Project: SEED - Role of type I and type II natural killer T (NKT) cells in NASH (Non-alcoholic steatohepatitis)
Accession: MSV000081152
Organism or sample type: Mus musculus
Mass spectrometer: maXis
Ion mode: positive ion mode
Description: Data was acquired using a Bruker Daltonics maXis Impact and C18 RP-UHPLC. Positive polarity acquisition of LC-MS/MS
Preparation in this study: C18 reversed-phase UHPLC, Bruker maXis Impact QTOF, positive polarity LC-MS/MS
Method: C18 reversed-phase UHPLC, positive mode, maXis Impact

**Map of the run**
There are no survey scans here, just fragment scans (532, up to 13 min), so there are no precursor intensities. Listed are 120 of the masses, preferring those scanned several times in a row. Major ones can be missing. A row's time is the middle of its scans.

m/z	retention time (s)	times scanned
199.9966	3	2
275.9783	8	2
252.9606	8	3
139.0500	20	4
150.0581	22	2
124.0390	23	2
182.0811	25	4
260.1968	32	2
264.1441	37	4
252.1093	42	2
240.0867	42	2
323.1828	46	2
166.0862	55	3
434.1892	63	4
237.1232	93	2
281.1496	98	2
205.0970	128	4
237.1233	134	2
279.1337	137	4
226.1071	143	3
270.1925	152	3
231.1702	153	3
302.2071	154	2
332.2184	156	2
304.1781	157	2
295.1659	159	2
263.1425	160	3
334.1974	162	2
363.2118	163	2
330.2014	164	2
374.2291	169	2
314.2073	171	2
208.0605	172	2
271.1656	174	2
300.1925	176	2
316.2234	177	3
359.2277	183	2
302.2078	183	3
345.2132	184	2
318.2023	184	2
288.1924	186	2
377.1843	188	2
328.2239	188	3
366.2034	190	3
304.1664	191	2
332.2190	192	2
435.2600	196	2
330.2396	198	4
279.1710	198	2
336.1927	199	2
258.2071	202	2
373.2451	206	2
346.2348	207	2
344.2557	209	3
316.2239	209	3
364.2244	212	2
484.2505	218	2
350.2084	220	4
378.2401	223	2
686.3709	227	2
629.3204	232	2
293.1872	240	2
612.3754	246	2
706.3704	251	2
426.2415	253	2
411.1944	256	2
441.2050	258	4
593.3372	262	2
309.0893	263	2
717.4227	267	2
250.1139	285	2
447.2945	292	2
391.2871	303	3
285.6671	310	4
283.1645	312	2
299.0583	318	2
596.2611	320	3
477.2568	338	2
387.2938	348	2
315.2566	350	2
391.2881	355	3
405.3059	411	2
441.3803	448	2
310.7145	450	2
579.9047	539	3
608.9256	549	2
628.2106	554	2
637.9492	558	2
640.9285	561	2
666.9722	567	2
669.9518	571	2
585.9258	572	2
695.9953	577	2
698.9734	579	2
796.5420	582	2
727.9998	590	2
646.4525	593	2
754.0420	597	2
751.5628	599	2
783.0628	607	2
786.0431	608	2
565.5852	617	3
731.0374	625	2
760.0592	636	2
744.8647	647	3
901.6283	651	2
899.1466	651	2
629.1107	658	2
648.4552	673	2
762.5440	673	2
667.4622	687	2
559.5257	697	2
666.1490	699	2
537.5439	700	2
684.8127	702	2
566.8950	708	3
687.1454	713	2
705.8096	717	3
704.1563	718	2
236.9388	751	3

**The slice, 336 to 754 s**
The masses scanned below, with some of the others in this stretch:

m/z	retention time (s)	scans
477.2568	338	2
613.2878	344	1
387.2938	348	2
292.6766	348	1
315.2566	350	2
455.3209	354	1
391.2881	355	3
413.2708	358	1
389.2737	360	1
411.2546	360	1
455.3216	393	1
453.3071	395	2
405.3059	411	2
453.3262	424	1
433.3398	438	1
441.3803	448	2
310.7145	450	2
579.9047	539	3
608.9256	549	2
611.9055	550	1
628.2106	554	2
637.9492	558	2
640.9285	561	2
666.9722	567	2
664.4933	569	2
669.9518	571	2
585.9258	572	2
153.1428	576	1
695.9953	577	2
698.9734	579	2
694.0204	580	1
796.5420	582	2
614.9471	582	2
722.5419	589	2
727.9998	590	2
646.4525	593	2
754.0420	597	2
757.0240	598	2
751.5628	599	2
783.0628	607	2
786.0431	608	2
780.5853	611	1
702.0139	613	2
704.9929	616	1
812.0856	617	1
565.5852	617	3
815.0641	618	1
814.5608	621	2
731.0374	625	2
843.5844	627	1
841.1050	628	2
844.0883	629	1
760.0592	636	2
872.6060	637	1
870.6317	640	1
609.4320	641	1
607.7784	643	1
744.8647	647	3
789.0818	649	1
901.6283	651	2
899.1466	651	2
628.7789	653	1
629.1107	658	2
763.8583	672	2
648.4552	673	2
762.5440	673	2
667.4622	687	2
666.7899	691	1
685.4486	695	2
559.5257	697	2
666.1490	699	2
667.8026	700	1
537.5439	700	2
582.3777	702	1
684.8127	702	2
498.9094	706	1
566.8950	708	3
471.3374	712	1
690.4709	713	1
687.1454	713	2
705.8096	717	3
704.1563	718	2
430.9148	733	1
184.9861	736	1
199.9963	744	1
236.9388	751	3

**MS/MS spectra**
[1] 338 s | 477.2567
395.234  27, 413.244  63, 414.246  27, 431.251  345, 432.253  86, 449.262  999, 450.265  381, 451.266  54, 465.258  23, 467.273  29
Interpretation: Precursor loses CO to 449.262, CH2O2 to 431.251. No confident formula. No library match.

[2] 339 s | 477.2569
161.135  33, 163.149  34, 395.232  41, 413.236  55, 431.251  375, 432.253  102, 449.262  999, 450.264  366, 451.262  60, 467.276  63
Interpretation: Precursor loses CO to 449.262, CH2O2 to 431.251. No confident formula. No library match.

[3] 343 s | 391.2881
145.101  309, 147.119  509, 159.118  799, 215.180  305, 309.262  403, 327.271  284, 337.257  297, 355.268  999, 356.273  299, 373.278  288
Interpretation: Ion C24H39O4+, likely [M+H]+ of C24H38O4; structure open. A better scan would help confirm this. Estimated probability 0.74.
Ranked candidates for C24H38O4 [M+H]+: CC(CCC(=O)O)C1CCC2C3CC(=O)C4CC(O)CCC4(C)C3CCC12C: 8% | 3beta,7beta-Dihydroxychol-5-en-24-oic Acid, CC(CCC(=O)O)C1CCC2C3C(O)C=C4CC(O)CCC4(C)C3CCC12C: 5% | none of these: 87%
Annotated peaks: 373.278 C24H37O3+ (H2O lost) | 327.271 C23H35O+ (CH2O2 + H2O lost) | 215.180 C16H23+ | 159.118 C12H15+ | 145.101 C11H13+

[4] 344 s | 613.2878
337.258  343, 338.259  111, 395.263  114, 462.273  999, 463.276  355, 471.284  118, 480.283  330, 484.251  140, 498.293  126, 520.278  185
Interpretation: Best ion formula, uncertain: C26H49N2O10S2+. Estimated probability 0.71.
Ranked candidates for C26H45NO10S2 [M+NH4]+: 3-Sulfocholyltaurine, CC(CCC(=O)NCCS(=O)(=O)O)C1CCC2C3C(O)CC4CC(OS(=O)(=O)O)CCC4(C)C3CC(O)C12C: 23% | CC(CCC(=O)NCCS(=O)(=O)O)C1CCC2C3C(OS(=O)(=O)O)CC4CC(O)CCC4(C)C3CC(O)C12C: 6% | none of these: 71%
Annotated peaks: 520.278 C25H46NO6S2+ (CH3NO4 lost) | 498.293 C23H48NO6S2+

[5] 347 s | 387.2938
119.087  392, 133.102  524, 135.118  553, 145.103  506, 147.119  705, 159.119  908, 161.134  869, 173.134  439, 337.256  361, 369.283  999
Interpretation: The ion is C25H39O3+. A better scan would help confirm this. Estimated probability 0.96.
Annotated peaks: 337.256 C24H33O+ | 173.134 C13H17+ | 161.134 C12H17+ | 159.119 C12H15+ | 145.103 C11H13+ | 135.118 C10H15+ | 133.102 C10H13+ | 119.087 C9H11+

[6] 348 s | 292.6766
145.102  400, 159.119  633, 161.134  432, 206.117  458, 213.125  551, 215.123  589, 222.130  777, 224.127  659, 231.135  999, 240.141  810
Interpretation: No confident formula. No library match.

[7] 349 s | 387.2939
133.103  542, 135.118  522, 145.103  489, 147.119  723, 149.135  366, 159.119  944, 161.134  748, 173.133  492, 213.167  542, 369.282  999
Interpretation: Likely COC(=O)CCC(C)C1CCC2C3C(O)C(O)C4CC(O)CCC4(C)C3CCC12C or a close isomer (C25H42O5, [M+H-2H2O]+). A better scan would help confirm this. Estimated probability 0.76.
Ranked candidates: COC(=O)CCC(C)C1CCC2C3C(O)C(O)C4CC(O)CCC4(C)C3CCC12C as [M+H-2H2O]+: 19% | COC(=O)CCC(C)C1CCC2C3C(O)CC4(O)CC(O)CCC4(C)C3CCC12C as [M+H-2H2O]+: 6% | COC(=O)CCC(C)C1CCC2C3CC(=O)C4CC(O)CCC4(C)C3CCC12C as [M+H-H2O]+: 3% | none of these: 72%
Annotated peaks: 369.282 C25H37O2+ (H2O lost) | 173.133 C13H17+ | 161.134 C12H17+ | 147.119 C11H15+ | 135.118 C10H15+ | 133.103 C10H13+

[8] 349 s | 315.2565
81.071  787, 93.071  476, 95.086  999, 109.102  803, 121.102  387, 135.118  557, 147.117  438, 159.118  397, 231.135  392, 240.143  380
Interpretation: Ion C18H35O4+, likely [M+H]+ of C18H34O4; structure open. Estimated probability 0.87.
Ranked candidates for C18H34O4 [M+H]+: 18-hydroxy-(9,10)-epoxy-octadecanoate, O=C(O)CCCCCCCC1OC1CCCCCCCCO: 11% | none of these: 89%
Annotated peaks: 159.118 C12H15+ | 147.117 C11H15+ | 135.118 C10H15+ | 121.102 C9H13+ | 109.102 C8H13+ | 95.086 C7H11+ | 93.071 C7H9+ | 81.071 C6H9+

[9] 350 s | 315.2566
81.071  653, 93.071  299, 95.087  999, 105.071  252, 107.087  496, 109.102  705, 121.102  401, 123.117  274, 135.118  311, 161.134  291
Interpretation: Ion C18H35O4+, likely [M+H]+ of C18H34O4; structure open. Estimated probability 0.88.
Ranked candidates for C18H34O4 [M+H]+: 18-hydroxy-(9,10)-epoxy-octadecanoate, O=C(O)CCCCCCCC1OC1CCCCCCCCO: 11% | none of these: 89%
Annotated peaks: 161.134 C12H17+ | 135.118 C10H15+ | 123.117 C9H15+ | 121.102 C9H13+ | 109.102 C8H13+ | 107.087 C8H11+ | 105.071 C8H9+ | 95.087 C7H11+ | 93.071 C7H9+ | 81.071 C6H9+

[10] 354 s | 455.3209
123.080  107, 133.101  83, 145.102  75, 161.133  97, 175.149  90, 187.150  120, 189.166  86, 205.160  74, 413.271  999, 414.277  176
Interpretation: Best ion formula, uncertain: C29H43O4+. A better scan would help confirm this. Estimated probability 0.78.
Annotated peaks: 413.271 C26H37O4+ (C3H6 lost) | 205.160 C14H21O+ | 189.166 C14H21+ | 187.150 C14H19+ | 175.149 C13H19+ | 161.133 C12H17+ | 145.102 C11H13+ | 133.101 C10H13+ | 123.080 C8H11O+

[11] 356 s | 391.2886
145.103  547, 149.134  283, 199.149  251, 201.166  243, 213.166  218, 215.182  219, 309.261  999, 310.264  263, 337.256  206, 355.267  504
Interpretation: Tentatively 12-Ketolithocholic acid, CC(CCC(=O)O)C1CCC2C3CCC4CC(O)CCC4(C)C3CC(=O)C12C (C24H38O4, [M+H]+). Estimated probability 0.56. Class: Steroids and steroid derivatives.
Ranked candidates for C24H38O4 [M+H]+: 12-Ketolithocholic acid, CC(CCC(=O)O)C1CCC2C3CCC4CC(O)CCC4(C)C3CC(=O)C12C: 56% | CC(CC(O)C(=O)O)C1CCC2C3CCC4CCCCC4(C)C3CC(=O)C12C: 5% | 7beta-Hydroxy-12-oxo-5beta-cholan-24-oic Acid, CC(CCC(=O)O)C1CCC2C3C(O)CC4CCCCC4(C)C3CC(=O)C12C: 4% | none of these: 35%
Annotated peaks: 355.267 C24H35O2+ (2 H2O lost) | 337.256 C24H33O+ (3 H2O lost) | 309.261 C23H33+ | 215.182 C16H23+ | 213.166 C16H21+ | 201.166 C15H21+ | 199.149 C15H19+ | 149.134 C11H17+ | 145.103 C11H13+

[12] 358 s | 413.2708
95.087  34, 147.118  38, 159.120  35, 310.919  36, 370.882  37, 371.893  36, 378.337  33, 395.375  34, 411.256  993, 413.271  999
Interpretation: Comes out with scan 11, and the two masses fit one molecule, C24H38O4, as [M+H]+ there and [M+Na]+ here. The ion is then C24H38NaO4+.

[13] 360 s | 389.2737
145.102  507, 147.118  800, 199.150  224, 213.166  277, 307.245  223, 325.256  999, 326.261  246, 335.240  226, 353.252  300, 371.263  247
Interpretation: Tentatively 3,12-Diketocholanic acid, CC(CCC(=O)O)C1CCC2C3CCC4CC(=O)CCC4(C)C3CC(=O)C12C (C24H36O4, [M+H]+). Estimated probability 0.67.
Ranked candidates for C24H36O4 [M+H]+: 3,12-Diketocholanic acid, CC(CCC(=O)O)C1CCC2C3CCC4CC(=O)CCC4(C)C3CC(=O)C12C: 67% | 7,12-Dioxo-5beta-cholan-24-oic acid, CC(CCC(=O)O)C1CCC2C3C(=O)CC4CCCCC4(C)C3CC(=O)C12C: 3% | none of these: 30%
Annotated peaks: 335.240 C24H31O+ (3 H2O lost) | 325.256 C23H33O+ (CH2O2 + H2O lost) | 307.245 C23H31+ | 213.166 C16H21+ | 199.150 C15H19+ | 147.118 C11H15+ | 145.102 C11H13+

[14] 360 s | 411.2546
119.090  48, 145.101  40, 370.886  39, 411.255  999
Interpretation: Appears at about the same time as scan 13, and together they fit one molecule, C24H36O4, as [M+H]+ there and [M+Na]+ here. So this ion is probably C24H36NaO4+.

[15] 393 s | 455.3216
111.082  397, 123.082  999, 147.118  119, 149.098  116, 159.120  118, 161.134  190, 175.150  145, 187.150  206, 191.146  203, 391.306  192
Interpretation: Ion C29H43O4+, likely [M+H]+ of C29H42O4; structure open. Estimated probability 0.73.
Annotated peaks: 161.134 C12H17+ | 149.098 C10H13O+ | 147.118 C11H15+ | 123.082 C8H11O+ | 111.082 C7H11O+

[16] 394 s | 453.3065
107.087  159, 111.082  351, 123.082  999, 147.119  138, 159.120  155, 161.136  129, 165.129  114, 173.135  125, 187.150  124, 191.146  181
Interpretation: Ion C29H41O4+, likely [M+H]+ of C29H40O4; structure open. Estimated probability 0.85.
Annotated peaks: 187.150 C14H19+ | 173.135 C13H17+ | 165.129 C11H17O+ | 123.082 C8H11O+ | 107.087 C8H11+

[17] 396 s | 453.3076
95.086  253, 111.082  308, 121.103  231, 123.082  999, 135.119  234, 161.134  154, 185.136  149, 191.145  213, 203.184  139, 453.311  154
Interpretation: Small ions: 135.119 C10H15+, 123.082 C8H11O+, 121.103 C9H13+, 95.086 C7H11+. Formula candidates: C26H45O4S+ 0.10. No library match.

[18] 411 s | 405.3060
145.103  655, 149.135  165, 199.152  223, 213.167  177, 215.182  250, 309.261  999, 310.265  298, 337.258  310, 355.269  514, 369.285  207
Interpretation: Precursor loses 2 H2O to 369.285. Formula candidates: C22H45O4S+ 0.12. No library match.

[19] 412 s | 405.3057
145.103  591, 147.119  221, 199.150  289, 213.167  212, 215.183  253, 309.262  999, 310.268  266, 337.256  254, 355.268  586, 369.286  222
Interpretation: Best ion formula, uncertain: C25H41O4+. A better scan would help confirm this. Much of the strong signal is not assigned to this ion.

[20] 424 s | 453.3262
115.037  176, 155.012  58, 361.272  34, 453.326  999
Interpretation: Best ion formula, uncertain: C26H45O6+. A better scan would help confirm this. Estimated probability 0.78.
Annotated peaks: 361.272 C23H37O3+ (C3H8O3 lost) | 115.037 C5H7O3+

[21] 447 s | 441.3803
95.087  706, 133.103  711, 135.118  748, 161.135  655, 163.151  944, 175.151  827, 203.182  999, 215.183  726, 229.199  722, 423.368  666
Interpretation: Precursor loses H2O to 423.368. Small ions: 135.118 C10H15+, 95.087 C7H11+. No confident formula. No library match.

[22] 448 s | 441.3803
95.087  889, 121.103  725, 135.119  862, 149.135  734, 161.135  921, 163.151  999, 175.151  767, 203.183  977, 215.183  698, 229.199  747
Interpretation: Small ions: 121.103 C9H13+, 95.087 C7H11+. No confident formula. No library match.

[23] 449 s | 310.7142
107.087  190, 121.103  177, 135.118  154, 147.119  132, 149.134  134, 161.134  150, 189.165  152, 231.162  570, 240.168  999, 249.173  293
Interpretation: Small ions: 107.087 C8H11+. No confident formula. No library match.

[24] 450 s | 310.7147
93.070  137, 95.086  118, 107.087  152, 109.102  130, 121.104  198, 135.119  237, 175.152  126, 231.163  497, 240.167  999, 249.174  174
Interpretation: Small ions: 109.102 C8H13+, 107.087 C8H11+, 93.070 C7H9+. No confident formula. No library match.

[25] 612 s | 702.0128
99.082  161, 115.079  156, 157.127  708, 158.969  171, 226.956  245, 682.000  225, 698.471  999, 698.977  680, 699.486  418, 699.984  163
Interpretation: Precursor loses HF to 682.000. Small ions: 99.082 C6H11O+. No confident formula. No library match.

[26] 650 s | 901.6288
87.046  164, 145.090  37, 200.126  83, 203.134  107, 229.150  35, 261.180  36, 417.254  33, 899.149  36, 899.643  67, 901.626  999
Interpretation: Small ions: 87.046 C4H7O2+. No confident formula. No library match.

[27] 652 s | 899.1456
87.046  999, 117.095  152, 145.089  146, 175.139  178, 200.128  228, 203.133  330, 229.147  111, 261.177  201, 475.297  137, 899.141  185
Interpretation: No confident formula. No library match.

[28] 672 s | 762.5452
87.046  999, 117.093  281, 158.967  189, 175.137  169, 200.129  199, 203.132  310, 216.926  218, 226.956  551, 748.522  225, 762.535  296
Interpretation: Small ions: 117.093 C6H13O2+, 87.046 C4H7O2+. No confident formula. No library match.

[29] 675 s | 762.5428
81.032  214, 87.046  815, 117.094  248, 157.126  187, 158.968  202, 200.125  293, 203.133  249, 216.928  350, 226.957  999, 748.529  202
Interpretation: Small ions: 87.046 C4H7O2+. No confident formula. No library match.

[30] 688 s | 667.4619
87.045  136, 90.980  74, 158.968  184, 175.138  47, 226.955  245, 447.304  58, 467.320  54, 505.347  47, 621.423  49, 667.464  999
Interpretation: Precursor loses C2H6O to 621.423. Small ions: 87.045 C4H7O2+. No confident formula. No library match.

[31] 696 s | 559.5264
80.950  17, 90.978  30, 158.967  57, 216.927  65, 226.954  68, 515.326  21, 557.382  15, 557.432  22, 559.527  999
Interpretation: Likely inorganic or metal-containing ion. Estimated probability 0.80.

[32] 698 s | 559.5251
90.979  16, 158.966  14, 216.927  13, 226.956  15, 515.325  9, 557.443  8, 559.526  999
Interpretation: Likely inorganic or metal-containing ion. Estimated probability 0.80.

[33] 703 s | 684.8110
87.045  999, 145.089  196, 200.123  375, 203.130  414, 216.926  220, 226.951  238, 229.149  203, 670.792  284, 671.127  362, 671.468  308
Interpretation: Likely inorganic or metal-containing ion. A better scan would help confirm this. Estimated probability 0.72.

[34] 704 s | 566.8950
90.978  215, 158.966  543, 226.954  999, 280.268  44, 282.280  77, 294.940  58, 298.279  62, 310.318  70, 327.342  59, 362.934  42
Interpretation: Likely inorganic or metal-containing ion. Estimated probability 0.80.

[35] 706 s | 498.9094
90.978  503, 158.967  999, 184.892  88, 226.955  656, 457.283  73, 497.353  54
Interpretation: Likely salt cluster ion: C7H3O10F6Na6+. Estimated probability 0.96.

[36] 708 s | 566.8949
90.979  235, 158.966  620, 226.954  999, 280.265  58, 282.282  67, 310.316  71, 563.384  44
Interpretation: Likely inorganic or metal-containing ion. Estimated probability 0.80.

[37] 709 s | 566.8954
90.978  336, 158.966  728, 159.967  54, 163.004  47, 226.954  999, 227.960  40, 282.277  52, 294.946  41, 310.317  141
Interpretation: Likely inorganic or metal-containing ion. Estimated probability 0.80.

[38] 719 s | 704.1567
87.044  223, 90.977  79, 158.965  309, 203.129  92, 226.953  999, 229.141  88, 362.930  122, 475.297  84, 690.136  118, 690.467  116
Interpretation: The ion is best explained as C29H33F2NO15P+.
Annotated peaks: 690.136 C28H31F2NO15P+ (CH2 lost) | 203.129 C10H19O4+ | 87.044 C4H7O2+

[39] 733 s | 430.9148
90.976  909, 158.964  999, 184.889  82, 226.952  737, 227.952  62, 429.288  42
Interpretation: Likely salt cluster ion. Estimated probability 0.80.

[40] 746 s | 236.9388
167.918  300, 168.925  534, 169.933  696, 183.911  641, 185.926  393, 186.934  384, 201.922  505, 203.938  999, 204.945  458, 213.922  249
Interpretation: Likely inorganic or metal-containing ion. Estimated probability 0.80.

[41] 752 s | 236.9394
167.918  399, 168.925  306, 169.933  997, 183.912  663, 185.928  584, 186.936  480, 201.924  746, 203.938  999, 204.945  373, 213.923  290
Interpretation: Likely inorganic or metal-containing ion. Estimated probability 0.80.

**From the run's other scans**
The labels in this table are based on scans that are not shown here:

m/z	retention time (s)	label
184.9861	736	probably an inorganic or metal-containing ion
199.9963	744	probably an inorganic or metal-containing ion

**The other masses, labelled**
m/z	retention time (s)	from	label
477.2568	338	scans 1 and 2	no label
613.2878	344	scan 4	tentatively C26H49N2O10S2+
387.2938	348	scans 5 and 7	likely COC(=O)CCC(C)C1CCC2C3C(O)C(O)C4CC(O)CCC4(C)C3CCC12C or an isomer, C25H42O5 [M+H-2H2O]+
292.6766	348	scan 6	no label
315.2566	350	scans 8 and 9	probably C18H34O4 [M+H]+
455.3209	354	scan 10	tentatively C29H43O4+
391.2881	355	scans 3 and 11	tentatively 12-Ketolithocholic acid, C24H38O4 [M+H]+
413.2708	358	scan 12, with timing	probably [M+Na]+ of the molecule that gives 391.2881 (tentatively 12-Ketolithocholic acid)
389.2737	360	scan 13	tentatively 3,12-Diketocholanic acid, C24H36O4 [M+H]+
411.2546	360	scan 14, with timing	probably [M+Na]+ of the molecule that gives 389.2737 (tentatively 3,12-Diketocholanic acid)
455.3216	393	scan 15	probably C29H42O4 [M+H]+
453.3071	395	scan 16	probably C29H40O4 [M+H]+
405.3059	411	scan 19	tentatively C25H41O4+ (the spectrum may be mixed)
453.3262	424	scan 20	tentatively C26H45O6+
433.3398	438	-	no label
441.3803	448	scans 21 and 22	no label
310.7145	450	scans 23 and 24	no label
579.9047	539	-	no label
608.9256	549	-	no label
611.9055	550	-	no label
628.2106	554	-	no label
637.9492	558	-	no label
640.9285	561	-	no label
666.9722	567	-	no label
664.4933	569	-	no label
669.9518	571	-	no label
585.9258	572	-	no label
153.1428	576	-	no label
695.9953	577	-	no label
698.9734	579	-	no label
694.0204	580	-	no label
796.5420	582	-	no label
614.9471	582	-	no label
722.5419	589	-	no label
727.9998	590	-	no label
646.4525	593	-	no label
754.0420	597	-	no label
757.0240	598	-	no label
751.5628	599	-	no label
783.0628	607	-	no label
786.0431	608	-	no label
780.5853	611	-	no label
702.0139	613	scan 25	no label
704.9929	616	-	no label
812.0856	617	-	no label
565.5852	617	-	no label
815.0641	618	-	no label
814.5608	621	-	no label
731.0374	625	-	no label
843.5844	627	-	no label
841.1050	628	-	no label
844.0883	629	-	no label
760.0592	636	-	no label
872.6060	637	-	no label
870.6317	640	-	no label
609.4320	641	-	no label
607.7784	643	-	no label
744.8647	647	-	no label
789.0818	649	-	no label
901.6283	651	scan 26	no label
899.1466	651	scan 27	no label
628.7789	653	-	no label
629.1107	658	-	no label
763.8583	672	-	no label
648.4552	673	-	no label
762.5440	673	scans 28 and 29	no label
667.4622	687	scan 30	no label
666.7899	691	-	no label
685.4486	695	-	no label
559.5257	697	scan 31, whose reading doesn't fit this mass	no label
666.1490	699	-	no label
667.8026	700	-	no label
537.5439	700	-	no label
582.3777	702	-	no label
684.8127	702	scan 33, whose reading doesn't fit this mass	no label
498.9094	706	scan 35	probably a salt cluster ion
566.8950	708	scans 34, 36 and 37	probably an inorganic or metal-containing ion
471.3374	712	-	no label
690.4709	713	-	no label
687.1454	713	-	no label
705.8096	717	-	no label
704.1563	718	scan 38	C29H33F2NO15P+
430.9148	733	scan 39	probably a salt cluster ion
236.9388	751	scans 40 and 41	probably an inorganic or metal-containing ion

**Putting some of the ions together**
- At 355 s, 2 masses probably come from one molecule, tentatively 12-Ketolithocholic acid (C24H38O4): 391.2881 [M+H]+ and 413.2708 [M+Na]+.
- At 360 s, 2 masses probably come from one molecule, tentatively 3,12-Diketocholanic acid (C24H36O4): 389.2737 [M+H]+ and 411.2546 [M+Na]+.